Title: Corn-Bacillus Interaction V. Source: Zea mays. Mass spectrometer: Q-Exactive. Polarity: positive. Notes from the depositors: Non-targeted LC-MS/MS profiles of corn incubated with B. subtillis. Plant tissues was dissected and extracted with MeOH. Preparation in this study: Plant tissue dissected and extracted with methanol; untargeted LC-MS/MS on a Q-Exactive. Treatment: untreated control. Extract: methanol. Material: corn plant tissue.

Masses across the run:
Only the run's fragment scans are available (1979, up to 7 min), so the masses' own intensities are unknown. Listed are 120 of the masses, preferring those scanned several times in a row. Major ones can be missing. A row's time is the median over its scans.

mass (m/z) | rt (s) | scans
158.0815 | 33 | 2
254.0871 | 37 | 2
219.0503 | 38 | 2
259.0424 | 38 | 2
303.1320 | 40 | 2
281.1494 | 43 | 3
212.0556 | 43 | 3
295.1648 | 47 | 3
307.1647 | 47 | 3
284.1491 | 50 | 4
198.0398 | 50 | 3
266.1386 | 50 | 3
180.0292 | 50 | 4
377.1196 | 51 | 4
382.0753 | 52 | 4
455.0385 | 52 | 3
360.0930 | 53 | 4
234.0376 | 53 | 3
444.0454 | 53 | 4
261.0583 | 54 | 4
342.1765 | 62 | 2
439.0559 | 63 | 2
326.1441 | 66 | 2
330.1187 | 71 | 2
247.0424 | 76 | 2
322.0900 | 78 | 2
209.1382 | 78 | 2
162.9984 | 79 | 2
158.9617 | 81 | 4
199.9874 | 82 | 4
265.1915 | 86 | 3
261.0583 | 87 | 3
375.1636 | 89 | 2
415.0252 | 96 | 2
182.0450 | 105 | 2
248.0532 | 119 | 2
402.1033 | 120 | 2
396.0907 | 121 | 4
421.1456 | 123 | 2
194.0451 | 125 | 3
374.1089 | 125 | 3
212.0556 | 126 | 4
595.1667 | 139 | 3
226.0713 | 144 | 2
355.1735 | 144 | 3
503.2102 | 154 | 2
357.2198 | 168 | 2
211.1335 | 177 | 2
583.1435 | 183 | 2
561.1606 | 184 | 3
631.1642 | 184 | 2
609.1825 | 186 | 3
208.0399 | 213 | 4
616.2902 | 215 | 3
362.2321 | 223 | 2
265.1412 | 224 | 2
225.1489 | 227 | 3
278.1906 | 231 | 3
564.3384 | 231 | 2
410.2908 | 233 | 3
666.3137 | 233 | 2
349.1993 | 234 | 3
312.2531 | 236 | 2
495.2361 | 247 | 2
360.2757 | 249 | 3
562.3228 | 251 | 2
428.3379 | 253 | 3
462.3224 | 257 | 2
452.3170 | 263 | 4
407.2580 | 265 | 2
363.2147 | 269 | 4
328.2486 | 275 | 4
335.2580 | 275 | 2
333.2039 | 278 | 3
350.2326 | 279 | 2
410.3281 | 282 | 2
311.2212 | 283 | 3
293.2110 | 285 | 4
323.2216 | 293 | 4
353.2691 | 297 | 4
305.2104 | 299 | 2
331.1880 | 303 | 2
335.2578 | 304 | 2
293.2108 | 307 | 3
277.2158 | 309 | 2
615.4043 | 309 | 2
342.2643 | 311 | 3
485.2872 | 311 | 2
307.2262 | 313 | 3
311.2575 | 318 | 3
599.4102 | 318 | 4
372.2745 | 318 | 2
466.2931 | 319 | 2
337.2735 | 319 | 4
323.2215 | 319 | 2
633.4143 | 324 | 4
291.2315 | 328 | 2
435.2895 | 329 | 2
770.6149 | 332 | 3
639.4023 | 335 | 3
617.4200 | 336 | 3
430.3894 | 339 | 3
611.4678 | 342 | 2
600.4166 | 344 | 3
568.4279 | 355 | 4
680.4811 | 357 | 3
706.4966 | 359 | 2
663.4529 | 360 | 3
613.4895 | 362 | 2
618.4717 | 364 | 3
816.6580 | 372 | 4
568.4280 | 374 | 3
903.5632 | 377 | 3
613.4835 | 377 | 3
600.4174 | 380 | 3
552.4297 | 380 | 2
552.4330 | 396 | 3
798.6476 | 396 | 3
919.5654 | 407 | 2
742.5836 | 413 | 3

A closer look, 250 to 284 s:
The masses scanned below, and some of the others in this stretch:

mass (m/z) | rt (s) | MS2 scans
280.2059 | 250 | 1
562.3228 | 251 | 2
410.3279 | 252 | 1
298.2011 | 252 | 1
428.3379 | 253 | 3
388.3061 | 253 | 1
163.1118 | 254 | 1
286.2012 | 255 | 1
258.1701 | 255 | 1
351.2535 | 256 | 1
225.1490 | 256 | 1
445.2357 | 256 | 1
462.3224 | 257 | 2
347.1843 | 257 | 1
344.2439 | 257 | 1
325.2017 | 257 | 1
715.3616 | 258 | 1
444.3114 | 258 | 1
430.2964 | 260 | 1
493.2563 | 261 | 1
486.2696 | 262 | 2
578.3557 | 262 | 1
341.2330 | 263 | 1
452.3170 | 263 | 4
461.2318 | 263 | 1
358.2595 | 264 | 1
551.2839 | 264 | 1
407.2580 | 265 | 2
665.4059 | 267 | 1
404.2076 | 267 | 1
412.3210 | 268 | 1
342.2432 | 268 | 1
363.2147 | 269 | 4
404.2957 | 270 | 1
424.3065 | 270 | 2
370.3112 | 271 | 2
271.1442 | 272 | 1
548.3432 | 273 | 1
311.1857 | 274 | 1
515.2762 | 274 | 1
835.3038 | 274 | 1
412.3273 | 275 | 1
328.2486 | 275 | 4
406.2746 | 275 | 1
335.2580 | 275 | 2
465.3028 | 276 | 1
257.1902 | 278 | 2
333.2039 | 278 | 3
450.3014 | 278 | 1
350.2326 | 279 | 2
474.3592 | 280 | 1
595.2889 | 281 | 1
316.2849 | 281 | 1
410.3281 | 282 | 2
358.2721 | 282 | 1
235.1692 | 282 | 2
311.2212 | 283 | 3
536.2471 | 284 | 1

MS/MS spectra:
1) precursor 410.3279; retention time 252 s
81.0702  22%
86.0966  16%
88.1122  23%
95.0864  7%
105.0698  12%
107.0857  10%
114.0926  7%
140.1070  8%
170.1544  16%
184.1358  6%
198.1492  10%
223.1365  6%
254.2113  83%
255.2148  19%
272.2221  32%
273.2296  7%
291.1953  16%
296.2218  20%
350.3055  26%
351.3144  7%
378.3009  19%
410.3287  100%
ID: Tentative composition C24H44NO4+. This ion alone may not settle the call.
Assigned peaks:
410.3287 = C24H44NO4+ precursor
378.3009 = C23H40NO3+
350.3055 = C22H40NO2+
296.2218 = C17H30NO3+
272.2221 = C15H30NO3+
254.2113 = C15H28NO2+
198.1492 = C11H20NO2+
170.1544 = C10H20NO+
140.1070 = C8H14NO+
107.0857 = C8H11+
105.0698 = C8H9+
95.0864 = C7H11+
88.1122 = C5H14N+
86.0966 = C5H12N+
81.0702 = C6H9+

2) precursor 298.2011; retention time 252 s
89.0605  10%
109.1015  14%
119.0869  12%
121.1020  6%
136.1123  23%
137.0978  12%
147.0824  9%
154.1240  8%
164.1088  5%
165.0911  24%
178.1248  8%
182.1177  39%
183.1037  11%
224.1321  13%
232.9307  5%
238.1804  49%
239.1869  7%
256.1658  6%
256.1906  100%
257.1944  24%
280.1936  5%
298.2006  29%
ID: Tentative composition C16H28NO4+.
Assigned peaks:
298.2006 = C16H28NO4+ precursor
256.1906 = C14H26NO3+
238.1804 = C14H24NO2+
183.1037 = C13H13N+•
182.1177 = C10H16NO2+
165.0911 = C10H13O2+
136.1123 = C9H14N+
109.1015 = C8H13+

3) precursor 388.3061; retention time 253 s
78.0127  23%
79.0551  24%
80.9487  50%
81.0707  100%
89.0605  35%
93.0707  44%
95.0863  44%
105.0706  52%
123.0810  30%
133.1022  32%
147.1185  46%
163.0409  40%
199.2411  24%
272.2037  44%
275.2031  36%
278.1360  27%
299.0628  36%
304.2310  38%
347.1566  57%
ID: Tentative composition C21H42NO5+.

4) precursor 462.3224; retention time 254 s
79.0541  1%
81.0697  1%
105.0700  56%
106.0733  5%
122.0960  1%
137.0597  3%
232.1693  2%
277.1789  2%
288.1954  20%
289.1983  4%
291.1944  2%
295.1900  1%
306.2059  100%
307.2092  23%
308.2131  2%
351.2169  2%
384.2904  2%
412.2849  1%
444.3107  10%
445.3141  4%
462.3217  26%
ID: Tentative composition C27H44NO5+. A better scan would help confirm this.
Assigned peaks:
462.3217 = C27H44NO5+ precursor
444.3107 = C27H42NO4+
306.2059 = C18H28NO3+
288.1954 = C18H26NO2+
105.0700 = C8H9+

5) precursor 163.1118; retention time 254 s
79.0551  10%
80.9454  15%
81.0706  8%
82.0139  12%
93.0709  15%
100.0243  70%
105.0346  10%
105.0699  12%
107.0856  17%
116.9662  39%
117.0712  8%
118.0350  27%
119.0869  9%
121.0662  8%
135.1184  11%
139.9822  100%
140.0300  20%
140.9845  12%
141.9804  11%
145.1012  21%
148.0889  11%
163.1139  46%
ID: Ion formula C11H15O+; adduct and structure open. Some main peaks are unassigned, so the spectrum may be mixed.

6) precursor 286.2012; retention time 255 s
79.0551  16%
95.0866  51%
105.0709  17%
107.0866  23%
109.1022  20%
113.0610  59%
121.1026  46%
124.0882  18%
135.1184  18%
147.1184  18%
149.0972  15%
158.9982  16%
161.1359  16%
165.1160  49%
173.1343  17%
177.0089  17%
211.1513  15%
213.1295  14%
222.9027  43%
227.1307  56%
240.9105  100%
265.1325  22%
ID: Tentative composition C15H28NO4+. Some main peaks are unassigned, so the spectrum may be mixed.

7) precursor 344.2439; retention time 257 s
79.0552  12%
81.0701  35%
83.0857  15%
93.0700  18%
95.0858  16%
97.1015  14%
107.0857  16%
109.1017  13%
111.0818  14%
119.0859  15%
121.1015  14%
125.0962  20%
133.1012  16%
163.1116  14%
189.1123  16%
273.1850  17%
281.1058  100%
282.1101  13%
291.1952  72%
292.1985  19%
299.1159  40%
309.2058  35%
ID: Likely formula C18H30O5 ([M+NH4]+, ion C18H34NO5+).
Assigned peaks:
309.2058 = C18H29O4+
291.1952 = C18H27O3+
273.1850 = C18H25O2+
189.1123 = C9H17O4+
163.1116 = C11H15O+
133.1012 = C10H13+
125.0962 = C8H13O+
119.0859 = C9H11+
109.1017 = C8H13+
107.0857 = C8H11+
97.1015 = C7H13+
95.0858 = C7H11+
93.0700 = C7H9+
83.0857 = C6H11+
81.0701 = C6H9+
79.0552 = C6H7+

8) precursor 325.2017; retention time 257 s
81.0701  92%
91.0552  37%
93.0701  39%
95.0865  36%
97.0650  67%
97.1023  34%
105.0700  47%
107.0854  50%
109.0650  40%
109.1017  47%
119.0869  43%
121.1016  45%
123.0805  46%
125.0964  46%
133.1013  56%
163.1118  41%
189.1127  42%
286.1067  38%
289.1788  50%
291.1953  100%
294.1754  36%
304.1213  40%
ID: Likely formula C18H28O5 ([M+H]+, ion C18H29O5+).
Assigned peaks:
289.1788 = C18H25O3+
189.1127 = C9H17O4+
163.1118 = C11H15O+
133.1013 = C10H13+
125.0964 = C8H13O+
123.0805 = C8H11O+
109.1017 = C8H13+
109.0650 = C7H9O+
107.0854 = C8H11+
105.0700 = C8H9+
97.1023 = C7H13+
97.0650 = C6H9O+
95.0865 = C7H11+
93.0701 = C7H9+
91.0552 = C7H7+
81.0701 = C6H9+

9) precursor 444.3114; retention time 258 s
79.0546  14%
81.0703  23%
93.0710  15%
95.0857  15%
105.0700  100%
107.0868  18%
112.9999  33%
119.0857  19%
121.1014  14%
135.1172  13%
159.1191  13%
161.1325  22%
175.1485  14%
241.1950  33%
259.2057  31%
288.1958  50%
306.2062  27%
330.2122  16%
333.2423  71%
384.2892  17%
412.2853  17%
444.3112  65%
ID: Neutral losses: CH4O to 412.2853, C2H4O2 to 384.2892. Formula candidates: C27H42NO4+, score 0.68. Assuming C27H42NO4+: fragment formulas: 412.2853 C26H38NO3+, 384.2892 C25H38NO2+, 333.2423 C21H33O3+, 306.2062 C18H28NO3+, 288.1958 C18H26NO2+, 259.2057 C18H27O+, 241.1950 C18H25+, 175.1485 C13H19+, 161.1325 C12H17+, 135.1172 C10H15+, 119.0857 C9H11+, 105.0700 C8H9+, 95.0857 C7H11+, 93.0710 C7H9+, 81.0703 C6H9+, 79.0546 C6H7+. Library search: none.

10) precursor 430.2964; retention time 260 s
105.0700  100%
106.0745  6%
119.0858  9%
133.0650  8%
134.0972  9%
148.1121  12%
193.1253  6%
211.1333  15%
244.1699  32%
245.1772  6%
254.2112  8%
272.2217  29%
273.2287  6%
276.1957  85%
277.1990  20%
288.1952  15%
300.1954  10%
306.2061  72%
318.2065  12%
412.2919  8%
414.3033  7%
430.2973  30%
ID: Formula candidates: C26H40NO4+, score 0.77. Assuming C26H40NO4+: peaks explained: 318.2065 C19H28NO3+, 306.2061 C18H28NO3+, 300.1954 C19H26NO2+, 288.1952 C18H26NO2+, 276.1957 C17H26NO2+, 272.2217 C15H30NO3+, 254.2112 C15H28NO2+, 244.1699 C16H22NO+, 211.1333 C12H19O3+, 148.1121 C10H14N+, 134.0972 C9H12N+, 133.0650 C9H9O+, 119.0858 C9H11+, 105.0700 C8H9+. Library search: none.

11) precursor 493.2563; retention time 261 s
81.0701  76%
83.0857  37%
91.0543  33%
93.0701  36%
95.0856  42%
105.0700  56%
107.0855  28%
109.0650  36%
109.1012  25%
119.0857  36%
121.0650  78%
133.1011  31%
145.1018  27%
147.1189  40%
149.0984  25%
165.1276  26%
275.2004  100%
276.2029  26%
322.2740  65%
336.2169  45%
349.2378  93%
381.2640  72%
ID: Low-mass fragments fit 145.1018 C11H13+, 133.1011 C10H13+, 119.0857 C9H11+, 109.1012 C8H13+, 107.0855 C8H11+, 105.0700 C8H9+, 95.0856 C7H11+, 93.0701 C7H9+, 91.0543 C7H7+, 83.0857 C6H11+, 81.0701 C6H9+. Commonly read as 91.0543 (benzyl or tropylium), though other structures fit. Formula candidates: C25H37N2O8+, score 0.12. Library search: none.

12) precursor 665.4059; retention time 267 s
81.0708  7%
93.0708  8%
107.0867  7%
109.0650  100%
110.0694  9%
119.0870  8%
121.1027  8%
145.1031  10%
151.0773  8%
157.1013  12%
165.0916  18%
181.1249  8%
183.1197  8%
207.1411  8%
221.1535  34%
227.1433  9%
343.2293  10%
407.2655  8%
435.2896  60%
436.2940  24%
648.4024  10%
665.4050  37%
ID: Tentative composition C40H57O8+.
Assigned peaks:
665.4050 = C40H57O8+ precursor
435.2896 = C29H39O3+
407.2655 = C20H39O8+
227.1433 = C16H19O+
221.1535 = C14H21O2+
165.0916 = C10H13O2+
157.1013 = C12H13+
109.0650 = C7H9O+
93.0708 = C7H9+
81.0708 = C6H9+

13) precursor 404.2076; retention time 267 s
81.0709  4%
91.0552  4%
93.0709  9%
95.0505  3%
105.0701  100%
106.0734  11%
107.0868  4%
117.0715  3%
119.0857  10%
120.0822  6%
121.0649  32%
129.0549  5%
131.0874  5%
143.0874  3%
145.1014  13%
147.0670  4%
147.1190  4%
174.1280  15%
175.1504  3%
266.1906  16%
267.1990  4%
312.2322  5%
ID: Tentatively Prazobind, COc1cc2nc(N3CCN(C(=O)C4=CC5C=CC4CC5)CC3)nc(N)c2cc1OC or a related isomer (C23H27N5O3, [M+H-H2O]+). A better scan would help confirm this.
Chance of each structure for C23H27N5O3 [M+H-H2O]+:
Prazobind, COc1cc2nc(N3CCN(C(=O)C4=CC5C=CC4CC5)CC3)nc(N)c2cc1OC: 27%
something else: 73%
Assigned peaks:
266.1906 = C19H24N+
174.1280 = C12H16N+
145.1014 = C11H13+
121.0649 = C8H9O+
119.0857 = C9H11+
105.0701 = C8H9+
93.0709 = C7H9+
91.0552 = C7H7+
81.0709 = C6H9+

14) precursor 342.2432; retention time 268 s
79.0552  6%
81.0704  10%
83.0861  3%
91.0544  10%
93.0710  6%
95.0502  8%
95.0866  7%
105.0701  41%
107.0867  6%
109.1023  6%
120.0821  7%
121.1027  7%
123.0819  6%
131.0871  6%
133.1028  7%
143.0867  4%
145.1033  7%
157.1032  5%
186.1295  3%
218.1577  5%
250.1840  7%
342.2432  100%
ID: Tentative composition C22H32NO2+.
Assigned peaks:
342.2432 = C22H32NO2+ precursor
109.1023 = C8H13+
105.0701 = C8H9+
95.0866 = C7H11+
95.0502 = C6H7O+
93.0710 = C7H9+
91.0544 = C7H7+
83.0861 = C6H11+
81.0704 = C6H9+
79.0552 = C6H7+

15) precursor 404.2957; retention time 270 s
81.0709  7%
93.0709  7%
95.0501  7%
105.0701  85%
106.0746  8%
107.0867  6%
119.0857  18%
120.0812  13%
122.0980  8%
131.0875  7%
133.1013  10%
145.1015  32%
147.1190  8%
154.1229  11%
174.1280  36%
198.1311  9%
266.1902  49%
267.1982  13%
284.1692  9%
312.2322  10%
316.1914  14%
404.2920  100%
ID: Formula candidates: C28H38NO+, score 0.72. If right, neutral C28H37NO, [M+H]+. Assuming C28H38NO+: fragment formulas: 312.2322 C21H30NO+, 266.1902 C19H24N+, 174.1280 C12H16N+, 154.1229 C9H16NO+, 145.1015 C11H13+, 133.1013 C10H13+, 120.0812 C8H10N+, 119.0857 C9H11+, 105.0701 C8H9+, 95.0501 C6H7O+, 93.0709 C7H9+, 81.0709 C6H9+. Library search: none.

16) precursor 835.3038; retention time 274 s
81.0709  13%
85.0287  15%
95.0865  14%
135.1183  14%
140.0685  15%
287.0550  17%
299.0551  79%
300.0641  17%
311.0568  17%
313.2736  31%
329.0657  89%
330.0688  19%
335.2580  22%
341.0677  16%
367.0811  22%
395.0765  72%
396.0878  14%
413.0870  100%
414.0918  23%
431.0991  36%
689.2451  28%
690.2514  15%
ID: Neutral losses: C6H10O4 to 689.2451. Low-mass fragments fit 95.0865 C7H11+, 85.0287 C4H5O2+, 81.0709 C6H9+. Formula: undetermined. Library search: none.

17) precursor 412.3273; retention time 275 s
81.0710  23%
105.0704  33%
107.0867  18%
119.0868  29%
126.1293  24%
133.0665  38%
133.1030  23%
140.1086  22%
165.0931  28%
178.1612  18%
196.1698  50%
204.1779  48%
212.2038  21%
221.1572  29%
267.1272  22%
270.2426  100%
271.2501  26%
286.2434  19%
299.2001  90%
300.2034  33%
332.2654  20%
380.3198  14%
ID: Low-mass fragments fit 105.0704 C8H9+. Formula: undetermined. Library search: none.

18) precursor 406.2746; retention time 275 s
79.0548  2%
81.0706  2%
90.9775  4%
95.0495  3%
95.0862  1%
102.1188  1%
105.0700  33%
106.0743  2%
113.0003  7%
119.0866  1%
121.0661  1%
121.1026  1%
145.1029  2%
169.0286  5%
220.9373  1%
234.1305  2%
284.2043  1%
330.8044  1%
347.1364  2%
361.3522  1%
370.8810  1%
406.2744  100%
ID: Low-mass fragments fit 105.0700 C8H9+, 95.0495 C6H7O+, 81.0706 C6H9+, 79.0548 C6H7+. Formula: undetermined. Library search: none.

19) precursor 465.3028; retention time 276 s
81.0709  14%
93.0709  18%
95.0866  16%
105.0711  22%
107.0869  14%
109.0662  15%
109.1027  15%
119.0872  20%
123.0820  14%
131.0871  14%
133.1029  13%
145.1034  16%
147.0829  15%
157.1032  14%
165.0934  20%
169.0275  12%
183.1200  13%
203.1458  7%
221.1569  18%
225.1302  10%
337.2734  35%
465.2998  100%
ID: Low-mass fragments fit 95.0866 C7H11+, 93.0709 C7H9+, 81.0709 C6H9+. Formula: undetermined. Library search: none.

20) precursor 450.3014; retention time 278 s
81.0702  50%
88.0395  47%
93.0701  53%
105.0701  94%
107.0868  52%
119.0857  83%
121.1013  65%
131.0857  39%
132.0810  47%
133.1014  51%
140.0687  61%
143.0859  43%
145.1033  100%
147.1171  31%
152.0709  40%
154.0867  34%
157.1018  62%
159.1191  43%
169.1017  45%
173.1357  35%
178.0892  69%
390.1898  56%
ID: Likely formula C29H39NO3 ([M+H]+, ion C29H40NO3+).
Assigned peaks:
169.1017 = C13H13+
157.1018 = C12H13+
154.0867 = C8H12NO2+
152.0709 = C8H10NO2+
147.1171 = C11H15+
143.0859 = C11H11+
133.1014 = C10H13+
132.0810 = C9H10N+
131.0857 = C10H11+
119.0857 = C9H11+
105.0701 = C8H9+
93.0701 = C7H9+
88.0395 = C3H6NO2+
81.0702 = C6H9+

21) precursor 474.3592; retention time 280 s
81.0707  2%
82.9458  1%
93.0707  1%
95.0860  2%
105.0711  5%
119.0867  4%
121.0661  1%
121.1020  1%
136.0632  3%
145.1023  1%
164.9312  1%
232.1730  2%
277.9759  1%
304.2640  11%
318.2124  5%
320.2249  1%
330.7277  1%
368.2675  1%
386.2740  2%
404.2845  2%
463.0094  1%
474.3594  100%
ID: Tentative composition C29H48NO4+.

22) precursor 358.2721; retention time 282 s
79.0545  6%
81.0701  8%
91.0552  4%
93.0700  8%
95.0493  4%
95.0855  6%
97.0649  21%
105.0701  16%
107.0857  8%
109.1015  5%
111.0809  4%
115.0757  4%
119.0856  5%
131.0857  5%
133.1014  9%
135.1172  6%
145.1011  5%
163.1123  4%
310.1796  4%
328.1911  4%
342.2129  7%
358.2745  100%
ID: Low-mass fragments fit 163.1123 C11H15O+, 145.1011 C11H13+, 135.1172 C10H15+, 133.1014 C10H13+, 131.0857 C10H11+, 119.0856 C9H11+, 115.0757 C6H11O2+, 111.0809 C7H11O+, 109.1015 C8H13+, 107.0857 C8H11+, 105.0701 C8H9+, 95.0855 C7H11+, 93.0700 C7H9+, 91.0552 C7H7+, 81.0701 C6H9+, 79.0545 C6H7+. Commonly read as 91.0552 (benzyl or tropylium), though other structures fit. Formula: undetermined. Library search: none.

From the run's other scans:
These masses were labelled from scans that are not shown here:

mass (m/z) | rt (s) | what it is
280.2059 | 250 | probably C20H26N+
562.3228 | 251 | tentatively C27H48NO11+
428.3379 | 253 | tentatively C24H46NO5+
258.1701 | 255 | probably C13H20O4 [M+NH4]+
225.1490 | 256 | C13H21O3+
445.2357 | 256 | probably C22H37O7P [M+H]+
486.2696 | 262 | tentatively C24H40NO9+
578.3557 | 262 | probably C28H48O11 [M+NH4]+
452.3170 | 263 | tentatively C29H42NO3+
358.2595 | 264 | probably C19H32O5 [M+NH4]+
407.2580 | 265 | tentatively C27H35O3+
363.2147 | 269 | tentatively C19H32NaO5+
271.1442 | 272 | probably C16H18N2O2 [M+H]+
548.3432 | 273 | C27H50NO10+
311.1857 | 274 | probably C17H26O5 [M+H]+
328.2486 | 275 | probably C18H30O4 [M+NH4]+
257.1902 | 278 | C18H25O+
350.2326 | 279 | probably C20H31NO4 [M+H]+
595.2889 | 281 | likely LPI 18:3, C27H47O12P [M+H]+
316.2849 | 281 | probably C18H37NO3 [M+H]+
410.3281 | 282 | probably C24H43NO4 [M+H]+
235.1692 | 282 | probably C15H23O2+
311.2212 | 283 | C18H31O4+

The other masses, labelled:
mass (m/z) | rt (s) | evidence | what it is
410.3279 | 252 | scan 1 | tentatively C24H44NO4+
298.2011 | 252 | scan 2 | tentatively C16H28NO4+
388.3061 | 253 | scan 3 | tentatively C21H42NO5+
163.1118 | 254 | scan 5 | probably C11H15O+ (the spectrum may be mixed)
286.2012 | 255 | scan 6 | tentatively C15H28NO4+ (the spectrum may be mixed)
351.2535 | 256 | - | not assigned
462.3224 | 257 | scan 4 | tentatively C27H44NO5+
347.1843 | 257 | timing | probably [M+Na]+ of the molecule that gives 325.2017 (C18H28O5)
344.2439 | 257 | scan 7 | probably C18H30O5 [M+NH4]+
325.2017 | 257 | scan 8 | probably C18H28O5 [M+H]+
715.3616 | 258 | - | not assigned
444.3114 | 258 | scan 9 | not assigned
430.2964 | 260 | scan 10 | not assigned
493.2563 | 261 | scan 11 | not assigned
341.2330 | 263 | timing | probably [M+H]+ of the molecule that gives 358.2595 (C19H32O5)
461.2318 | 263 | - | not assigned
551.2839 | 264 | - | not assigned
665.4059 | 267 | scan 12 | tentatively C40H57O8+
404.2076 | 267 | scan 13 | tentatively Prazobind or an isomer, C23H27N5O3 [M+H-H2O]+
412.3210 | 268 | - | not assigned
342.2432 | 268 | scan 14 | tentatively C22H32NO2+
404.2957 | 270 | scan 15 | not assigned
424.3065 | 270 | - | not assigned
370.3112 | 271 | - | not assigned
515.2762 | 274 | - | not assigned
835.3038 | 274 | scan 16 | not assigned
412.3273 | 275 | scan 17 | not assigned
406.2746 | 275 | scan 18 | not assigned
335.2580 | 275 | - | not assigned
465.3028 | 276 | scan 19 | not assigned
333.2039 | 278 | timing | probably [M+Na]+ of the molecule that gives 328.2486 (C18H30O4)
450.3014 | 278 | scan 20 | probably C29H39NO3 [M+H]+
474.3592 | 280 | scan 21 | tentatively C29H48NO4+
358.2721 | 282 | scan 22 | not assigned
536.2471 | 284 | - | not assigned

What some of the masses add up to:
- At 257 s, 2 masses probably come from one molecule, C18H28O5: 325.2017 [M+H]+ and 347.1843 [M+Na]+.
- At 264 s, 2 masses probably come from one molecule, C19H32O5: 358.2595 [M+NH4]+ and 341.2330 [M+H]+.
- At 275 s, 2 masses probably come from one molecule, C18H30O4: 328.2486 [M+NH4]+ and 333.2039 [M+Na]+.